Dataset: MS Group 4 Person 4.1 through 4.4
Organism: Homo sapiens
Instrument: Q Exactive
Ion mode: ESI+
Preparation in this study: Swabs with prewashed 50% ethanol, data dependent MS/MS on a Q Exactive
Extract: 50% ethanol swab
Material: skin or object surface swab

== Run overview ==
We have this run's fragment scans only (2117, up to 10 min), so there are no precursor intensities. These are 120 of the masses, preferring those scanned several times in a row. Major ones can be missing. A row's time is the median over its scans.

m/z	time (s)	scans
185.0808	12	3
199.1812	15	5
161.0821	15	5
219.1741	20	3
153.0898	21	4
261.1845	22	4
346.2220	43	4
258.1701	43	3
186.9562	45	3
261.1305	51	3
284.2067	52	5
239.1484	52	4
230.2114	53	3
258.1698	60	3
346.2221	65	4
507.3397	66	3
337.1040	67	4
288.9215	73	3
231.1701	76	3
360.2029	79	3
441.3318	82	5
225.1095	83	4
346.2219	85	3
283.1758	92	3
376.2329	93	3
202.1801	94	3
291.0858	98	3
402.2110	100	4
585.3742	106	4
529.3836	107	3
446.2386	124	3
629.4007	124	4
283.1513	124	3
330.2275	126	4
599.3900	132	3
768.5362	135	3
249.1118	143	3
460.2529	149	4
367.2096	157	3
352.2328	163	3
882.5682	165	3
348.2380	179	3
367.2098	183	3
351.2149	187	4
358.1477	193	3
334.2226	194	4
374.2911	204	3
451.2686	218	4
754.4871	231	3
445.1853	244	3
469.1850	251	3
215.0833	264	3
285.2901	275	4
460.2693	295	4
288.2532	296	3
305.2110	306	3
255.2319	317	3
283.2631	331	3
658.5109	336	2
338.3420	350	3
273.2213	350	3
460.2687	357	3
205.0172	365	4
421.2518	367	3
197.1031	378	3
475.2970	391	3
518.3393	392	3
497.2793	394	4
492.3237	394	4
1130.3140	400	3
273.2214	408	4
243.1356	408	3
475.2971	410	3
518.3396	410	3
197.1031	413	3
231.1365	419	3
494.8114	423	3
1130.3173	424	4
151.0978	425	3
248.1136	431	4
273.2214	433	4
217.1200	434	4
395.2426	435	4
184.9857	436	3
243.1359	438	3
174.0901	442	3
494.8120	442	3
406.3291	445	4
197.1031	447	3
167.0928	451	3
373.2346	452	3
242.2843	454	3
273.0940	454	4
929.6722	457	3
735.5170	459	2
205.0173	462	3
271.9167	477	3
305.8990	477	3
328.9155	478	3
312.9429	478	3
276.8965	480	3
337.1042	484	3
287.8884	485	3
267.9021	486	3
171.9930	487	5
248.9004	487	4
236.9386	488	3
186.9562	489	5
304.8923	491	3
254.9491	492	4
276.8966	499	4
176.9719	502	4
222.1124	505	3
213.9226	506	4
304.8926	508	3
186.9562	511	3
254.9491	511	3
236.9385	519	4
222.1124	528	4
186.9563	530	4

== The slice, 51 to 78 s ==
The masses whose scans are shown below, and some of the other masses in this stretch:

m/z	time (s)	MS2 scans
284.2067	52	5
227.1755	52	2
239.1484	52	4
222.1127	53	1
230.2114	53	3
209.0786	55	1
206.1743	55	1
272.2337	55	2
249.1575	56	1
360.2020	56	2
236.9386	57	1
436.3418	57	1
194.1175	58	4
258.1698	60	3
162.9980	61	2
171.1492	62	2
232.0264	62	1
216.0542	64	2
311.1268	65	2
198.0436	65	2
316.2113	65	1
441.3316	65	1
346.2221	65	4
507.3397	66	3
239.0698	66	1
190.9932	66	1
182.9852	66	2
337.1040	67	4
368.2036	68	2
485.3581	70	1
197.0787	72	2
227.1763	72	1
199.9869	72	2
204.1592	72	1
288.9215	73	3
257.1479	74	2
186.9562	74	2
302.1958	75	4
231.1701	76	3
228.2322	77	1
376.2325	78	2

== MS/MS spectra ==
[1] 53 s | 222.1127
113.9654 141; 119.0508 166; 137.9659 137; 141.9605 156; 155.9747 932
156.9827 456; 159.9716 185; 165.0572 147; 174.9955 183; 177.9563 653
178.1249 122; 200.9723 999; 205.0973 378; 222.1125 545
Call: Ion formula probably C12H16NO3+. This spectrum alone may not be enough to confirm it. Some main peaks are unassigned, so the spectrum may be mixed.

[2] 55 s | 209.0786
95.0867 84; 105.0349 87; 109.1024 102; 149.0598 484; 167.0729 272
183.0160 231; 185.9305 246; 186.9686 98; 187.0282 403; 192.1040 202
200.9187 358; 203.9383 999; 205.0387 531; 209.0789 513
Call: Ion formula probably C9H14NaO4+. A better scan would help confirm this. Some main peaks are unassigned, so the spectrum may be mixed.

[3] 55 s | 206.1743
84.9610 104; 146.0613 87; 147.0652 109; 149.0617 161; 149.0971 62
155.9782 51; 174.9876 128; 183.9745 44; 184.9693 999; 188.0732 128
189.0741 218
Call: Ion formula probably C10H24NO3+. A better scan would help confirm this. Some main peaks are unassigned, so the spectrum may be mixed.

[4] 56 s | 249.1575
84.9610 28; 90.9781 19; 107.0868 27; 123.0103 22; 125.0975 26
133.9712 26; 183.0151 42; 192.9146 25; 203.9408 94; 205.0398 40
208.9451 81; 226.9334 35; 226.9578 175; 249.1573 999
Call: Likely inorganic or metal-containing ion. Confidence 0.80.

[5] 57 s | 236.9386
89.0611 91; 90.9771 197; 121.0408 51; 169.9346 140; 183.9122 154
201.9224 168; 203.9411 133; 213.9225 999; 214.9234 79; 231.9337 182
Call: Likely inorganic or metal-containing ion. Confidence 0.80.

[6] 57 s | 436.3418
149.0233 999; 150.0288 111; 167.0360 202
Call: C26H46NO4+; most likely C26H42O4 as [M+NH4]+. No structure assigned. Confidence 0.87. Likely class: Benzene and substituted derivatives. A better scan would help confirm this.
Peaks: m/z 149.0233 C8H5O3+
Structure candidates for C26H42O4 [M+NH4]+, most likely first: Dinonyl phthalate, CCCCCCCCCOC(=O)c1ccccc1C(=O)OCCCCCCCCC (10%); Octyl decyl phthalate, CCCCCCCCCCOC(=O)c1ccccc1C(=O)OCCCCCCCC (5%); 1-O-heptyl 2-O-undecyl benzene-1,2-dicarboxylate, CCCCCCCCCCCOC(=O)c1ccccc1C(=O)OCCCCCCC (3%); bis(2-ethylheptyl) benzene-1,2-dicarboxylate, CCCCCC(CC)COC(=O)c1ccccc1C(=O)OCC(CC)CCCCC (3%); none of these (79%)

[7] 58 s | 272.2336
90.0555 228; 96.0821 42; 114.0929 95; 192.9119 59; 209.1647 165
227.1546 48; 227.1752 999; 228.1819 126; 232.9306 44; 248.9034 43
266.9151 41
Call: Mass differences fit C2H7N to 227.1752. Fragments with one fitting formula: 90.0555 C3H8NO2+. Tentative formulas, best first: C14H30N3O2+ 0.08. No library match.

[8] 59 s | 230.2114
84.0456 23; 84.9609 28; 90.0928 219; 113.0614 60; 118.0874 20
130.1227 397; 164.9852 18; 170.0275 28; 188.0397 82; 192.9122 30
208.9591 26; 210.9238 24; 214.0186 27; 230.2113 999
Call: C13H28NO2+; most likely C13H27NO2 as [M+H]+. No structure assigned. Confidence 0.80.
Peaks: m/z 118.0874 C5H12NO2+; m/z 130.1227 C7H16NO+; m/z 230.2113 C13H28NO2+ (precursor)
Structure candidates for C13H27NO2 [M+H]+, most likely first: 1-(2-hydroxybutyl)-2,2,6,6-tetramethylpiperidin-4-ol, CCC(O)CN1C(C)(C)CC(O)CC1(C)C (7%); 1-(4-hydroxybutyl)-2,2,6,6-tetramethylpiperidin-4-ol, CC1(C)CC(O)CC(C)(C)N1CCCCO (3%); none of these (90%)

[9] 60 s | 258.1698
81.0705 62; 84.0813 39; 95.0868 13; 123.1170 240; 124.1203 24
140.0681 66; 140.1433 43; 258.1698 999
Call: C13H24NO4+; most likely C13H20O4 as [M+NH4]+. No structure assigned. Confidence 0.78.
Peaks: m/z 81.0705 C6H9+; m/z 123.1170 C9H15+; m/z 258.1698 C13H24NO4+ (precursor)

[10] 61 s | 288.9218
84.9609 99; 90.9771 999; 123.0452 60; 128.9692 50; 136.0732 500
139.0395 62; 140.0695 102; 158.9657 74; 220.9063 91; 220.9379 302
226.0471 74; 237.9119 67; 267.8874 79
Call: Likely inorganic or metal-containing ion. Confidence 0.65.

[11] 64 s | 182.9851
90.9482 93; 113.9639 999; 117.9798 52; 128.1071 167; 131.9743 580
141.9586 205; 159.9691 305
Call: Likely inorganic or metal-containing ion. Confidence 0.80.

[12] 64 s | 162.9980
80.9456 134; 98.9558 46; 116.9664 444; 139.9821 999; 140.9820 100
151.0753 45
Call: Likely inorganic or metal-containing ion. Confidence 0.80.

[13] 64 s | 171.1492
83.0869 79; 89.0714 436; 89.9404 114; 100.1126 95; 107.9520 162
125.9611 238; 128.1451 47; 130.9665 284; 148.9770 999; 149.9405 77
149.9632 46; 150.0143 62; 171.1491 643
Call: Ion formula probably C9H19N2O+. This spectrum alone may not be enough to confirm it. Some main peaks are unassigned, so the spectrum may be mixed.

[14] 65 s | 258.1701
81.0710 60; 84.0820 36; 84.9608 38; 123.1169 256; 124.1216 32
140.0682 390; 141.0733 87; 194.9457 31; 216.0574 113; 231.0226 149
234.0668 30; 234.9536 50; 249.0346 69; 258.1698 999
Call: Ion formula C13H24NO4+; adduct and structure open. A better scan would help confirm this.

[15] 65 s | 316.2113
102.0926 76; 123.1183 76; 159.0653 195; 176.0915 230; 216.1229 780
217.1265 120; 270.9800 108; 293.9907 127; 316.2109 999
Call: C16H30NO5+; most likely C16H29NO5 as [M+H]+. No structure assigned. A better scan would help confirm this. Confidence 0.78.
Peaks: m/z 159.0653 C7H11O4+; m/z 176.0915 C7H14NO4+; m/z 216.1229 C10H18NO4+; m/z 316.2109 C16H30NO5+ (precursor)
Structure candidates for C16H29NO5 [M+H]+, most likely first: COC(=O)CCC(=O)OCCN1C(C)(C)CC(O)CC1(C)C (31%); C=C(CC(=O)OC)OOCCN1C(C)(C)CC(O)CC1(C)C (20%); none of these (49%)

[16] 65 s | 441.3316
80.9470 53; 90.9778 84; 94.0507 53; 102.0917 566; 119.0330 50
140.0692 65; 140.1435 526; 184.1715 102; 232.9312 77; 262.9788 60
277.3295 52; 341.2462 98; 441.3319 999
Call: C24H45N2O5+; most likely C24H44N2O5 as [M+H]+. No structure assigned. Confidence 0.91. Likely class: Piperidines. A better scan would help confirm this.
Peaks: m/z 94.0507 C2H8NO3+; m/z 102.0917 C5H12NO+; m/z 140.1435 C9H18N+; m/z 441.3319 C24H45N2O5+ (precursor)
Structure candidates for C24H44N2O5 [M+H]+, most likely first: CC1(C)CC(OC(=O)CCC(=O)OC2CC(C)(C)N(CCO)C(C)(C)C2)CC(C)(C)N1 (in silico) (11%); none of these (89%)

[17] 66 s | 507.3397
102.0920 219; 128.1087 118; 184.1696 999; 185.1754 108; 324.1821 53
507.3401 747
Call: [M+Na]+ of C26H48N2O6; best candidate, uncertain: CC1(C)CC(OC(=O)CCC(=O)OC2CC(C)(C)N(CCO)C(C)(C)C2)CC(C)(C)N1CCO. Another ion of the same compound would help confirm this. Confidence 0.67.
Peaks: m/z 102.0920 C5H12NO+; m/z 184.1696 C11H22NO+; m/z 324.1821 C17H26NO5+; m/z 507.3401 C26H48N2NaO6+ (precursor)

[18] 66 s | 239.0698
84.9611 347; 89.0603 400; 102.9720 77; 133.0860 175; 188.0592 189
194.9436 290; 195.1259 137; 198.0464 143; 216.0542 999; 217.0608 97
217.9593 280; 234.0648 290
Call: Reads as calcium adduct ion (CaC9H15N2O3+). Confidence 0.63.

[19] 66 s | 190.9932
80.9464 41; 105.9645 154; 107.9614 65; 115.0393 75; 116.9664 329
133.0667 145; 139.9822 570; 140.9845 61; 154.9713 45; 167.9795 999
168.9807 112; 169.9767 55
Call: Likely inorganic or metal-containing ion. Confidence 0.80.

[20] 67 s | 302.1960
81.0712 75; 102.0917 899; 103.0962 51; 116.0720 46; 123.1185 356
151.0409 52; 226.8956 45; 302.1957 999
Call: [M+H]+ of C15H27NO5; best candidate, uncertain: CC1(C)CC(OC(=O)CCC(=O)O)CC(C)(C)N1CCO. A better scan would help confirm this. Confidence 0.66.
Peaks: m/z 102.0917 C5H12NO+; m/z 302.1957 C15H28NO5+ (precursor)
Structure candidates for C15H27NO5 [M+H]+, most likely first: CC1(C)CC(OC(=O)CCC(=O)O)CC(C)(C)N1CCO (66%); none of these (34%)

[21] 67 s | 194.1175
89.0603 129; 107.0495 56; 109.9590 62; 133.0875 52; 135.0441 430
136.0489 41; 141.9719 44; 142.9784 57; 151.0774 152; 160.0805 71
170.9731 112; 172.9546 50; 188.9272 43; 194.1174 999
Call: Ion formula C11H16NO2+; adduct and structure open. Confidence 0.90.
Peaks: m/z 107.0495 C7H7O+ (C4H9NO lost); m/z 135.0441 C8H7O2+ (C3H9N lost); m/z 194.1174 C11H16NO2+ (precursor)

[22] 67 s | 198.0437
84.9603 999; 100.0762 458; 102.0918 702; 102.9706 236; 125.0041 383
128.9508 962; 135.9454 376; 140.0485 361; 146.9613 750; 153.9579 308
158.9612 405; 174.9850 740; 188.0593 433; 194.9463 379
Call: Fragments with one fitting formula: 102.0918 C5H12NO+, 100.0762 C5H10NO+. No formula scored well. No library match.

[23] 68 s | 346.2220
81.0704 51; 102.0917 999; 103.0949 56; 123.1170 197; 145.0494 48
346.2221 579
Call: C17H32NO6+; most likely C17H31NO6 as [M+H]+. No structure assigned. Confidence 0.99.
Peaks: m/z 81.0704 C6H9+; m/z 102.0917 C5H12NO+; m/z 123.1170 C9H15+; m/z 145.0494 C6H9O4+; m/z 346.2221 C17H32NO6+ (precursor)
Structure candidates for C17H31NO6 [M+H]+, most likely first: CC1(C)CC(OC(=O)CCC(=O)OCCO)CC(C)(C)N1CCO (in silico) (16%); CC1(C)CC(OCCOC(=O)CCC(=O)O)CC(C)(C)N1CCO (in silico) (5%); none of these (79%)

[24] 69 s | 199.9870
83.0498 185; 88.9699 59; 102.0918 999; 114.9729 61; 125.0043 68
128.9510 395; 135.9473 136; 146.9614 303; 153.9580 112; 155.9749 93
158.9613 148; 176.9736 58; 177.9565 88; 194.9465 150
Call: Likely inorganic or metal-containing ion. Confidence 0.80.

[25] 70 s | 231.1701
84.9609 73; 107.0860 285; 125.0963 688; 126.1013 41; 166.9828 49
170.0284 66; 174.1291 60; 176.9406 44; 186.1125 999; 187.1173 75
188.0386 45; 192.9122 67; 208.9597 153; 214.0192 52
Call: Ion formula probably C11H23N2O3+. Confidence 0.83.
Peaks: m/z 107.0860 C8H11+; m/z 125.0963 C8H13O+; m/z 186.1125 C9H16NO3+ (C2H7N lost)

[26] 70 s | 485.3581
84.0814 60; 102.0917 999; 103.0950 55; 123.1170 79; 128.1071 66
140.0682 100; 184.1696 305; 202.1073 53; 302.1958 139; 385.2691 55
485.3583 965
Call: C26H49N2O6+; most likely C26H48N2O6 as [M+H]+. No structure assigned. Confidence 0.97.
Peaks: m/z 84.0814 C5H10N+; m/z 102.0917 C5H12NO+; m/z 123.1170 C9H15+; m/z 128.1071 C7H14NO+; m/z 184.1696 C11H22NO+; m/z 202.1073 C9H16NO4+; m/z 302.1958 C15H28NO5+; m/z 385.2691 C20H37N2O5+; m/z 485.3583 C26H49N2O6+ (precursor)
Structure candidates for C26H48N2O6 [M+H]+, most likely first: CC1(C)CC(OC(=O)CCC(=O)OC2CC(C)(C)N(CCO)C(C)(C)C2)CC(C)(C)N1CCO (49%); CCON1C(C)(C)CC(OC(=O)CCC(=O)OC2CC(C)(C)N(OCC)C(C)(C)C2)CC1(C)C (5%); none of these (46%)

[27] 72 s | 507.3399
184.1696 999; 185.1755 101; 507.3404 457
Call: C26H48N2NaO6+; most likely C26H48N2O6 as [M+Na]+. No structure assigned. Another ion of the same compound would help confirm this. Confidence 0.92.
Peaks: m/z 184.1696 C11H22NO+; m/z 507.3404 C26H48N2NaO6+ (precursor)

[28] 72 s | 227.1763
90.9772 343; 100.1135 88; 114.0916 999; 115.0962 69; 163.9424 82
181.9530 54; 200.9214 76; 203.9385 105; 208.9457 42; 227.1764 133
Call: Ion formula C12H23N2O2+; adduct and structure open. Confidence 0.98.
Peaks: m/z 114.0916 C6H12NO+; m/z 227.1764 C12H23N2O2+ (precursor)

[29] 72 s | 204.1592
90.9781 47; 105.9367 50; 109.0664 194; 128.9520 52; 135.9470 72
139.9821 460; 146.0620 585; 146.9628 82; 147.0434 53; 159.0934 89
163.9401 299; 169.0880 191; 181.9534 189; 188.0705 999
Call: Ion formula probably C10H22NO3+. This spectrum alone may not be enough to confirm it. Some main peaks are unassigned, so the spectrum may be mixed.

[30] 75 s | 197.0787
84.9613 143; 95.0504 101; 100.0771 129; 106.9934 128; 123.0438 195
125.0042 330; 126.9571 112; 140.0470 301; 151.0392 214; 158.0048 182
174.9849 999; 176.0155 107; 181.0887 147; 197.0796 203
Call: Ion formula probably C8H14NaO4+. Some main peaks are unassigned, so the spectrum may be mixed.

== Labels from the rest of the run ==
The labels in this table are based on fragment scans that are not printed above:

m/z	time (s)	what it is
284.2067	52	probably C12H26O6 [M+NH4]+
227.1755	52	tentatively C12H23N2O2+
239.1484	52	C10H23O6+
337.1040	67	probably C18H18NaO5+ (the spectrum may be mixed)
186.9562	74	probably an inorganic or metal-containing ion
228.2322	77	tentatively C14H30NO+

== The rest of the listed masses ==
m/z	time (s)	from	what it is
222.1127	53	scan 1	tentatively C12H16NO3+ (the spectrum may be mixed)
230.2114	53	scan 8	probably C13H27NO2 [M+H]+
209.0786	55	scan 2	tentatively C9H14NaO4+ (the spectrum may be mixed)
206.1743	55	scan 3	tentatively C10H24NO3+ (the spectrum may be mixed)
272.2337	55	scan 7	unlabelled
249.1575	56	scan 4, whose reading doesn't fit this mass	unlabelled
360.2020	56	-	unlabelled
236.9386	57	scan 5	probably an inorganic or metal-containing ion
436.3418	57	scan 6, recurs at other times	probably C26H42O4 [M+NH4]+ (perhaps background, or a peak's tail)
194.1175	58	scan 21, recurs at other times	C11H16NO2+ (perhaps background, or a peak's tail)
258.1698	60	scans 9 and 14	probably C13H20O4 [M+NH4]+
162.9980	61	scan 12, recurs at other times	probably an inorganic or metal-containing ion (perhaps background, or a peak's tail)
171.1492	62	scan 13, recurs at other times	tentatively C9H19N2O+ (the spectrum may be mixed) (perhaps background, or a peak's tail)
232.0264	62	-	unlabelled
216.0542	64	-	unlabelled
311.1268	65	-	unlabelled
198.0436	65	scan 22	unlabelled
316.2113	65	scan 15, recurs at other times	probably C16H29NO5 [M+H]+ (perhaps background, or a peak's tail)
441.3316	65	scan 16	probably C24H44N2O5 [M+H]+
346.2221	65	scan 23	probably C17H31NO6 [M+H]+
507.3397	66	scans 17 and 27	tentatively CC1(C)CC(OC(=O)CCC(=O)OC2CC(C)(C)N(CCO)C(C)(C)C2)CC(C)(C)N1CCO, C26H48N2O6 [M+Na]+, usually a lab contaminant
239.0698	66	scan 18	probably a calcium adduct ion
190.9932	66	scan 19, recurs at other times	probably an inorganic or metal-containing ion (perhaps background, or a peak's tail)
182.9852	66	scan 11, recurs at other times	probably an inorganic or metal-containing ion (perhaps background, or a peak's tail)
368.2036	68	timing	probably [M+Na]+ of the molecule that gives 346.2221 (C17H31NO6)
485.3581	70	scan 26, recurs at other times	probably C26H48N2O6 [M+H]+ (perhaps background, or a peak's tail)
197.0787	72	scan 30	tentatively C8H14NaO4+ (the spectrum may be mixed)
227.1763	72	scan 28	C12H23N2O2+
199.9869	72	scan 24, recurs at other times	probably an inorganic or metal-containing ion (perhaps background, or a peak's tail)
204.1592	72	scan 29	tentatively C10H22NO3+ (the spectrum may be mixed)
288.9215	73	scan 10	probably an inorganic or metal-containing ion
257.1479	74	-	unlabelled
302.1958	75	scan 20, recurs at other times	tentatively CC1(C)CC(OC(=O)CCC(=O)O)CC(C)(C)N1CCO, C15H27NO5 [M+H]+, usually a lab contaminant (perhaps background, or a peak's tail)
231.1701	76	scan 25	tentatively C11H23N2O3+
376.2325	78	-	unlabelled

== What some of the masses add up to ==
- At 65 s, 2 masses probably come from one molecule, C17H31NO6: 346.2221 [M+H]+ and 368.2036 [M+Na]+.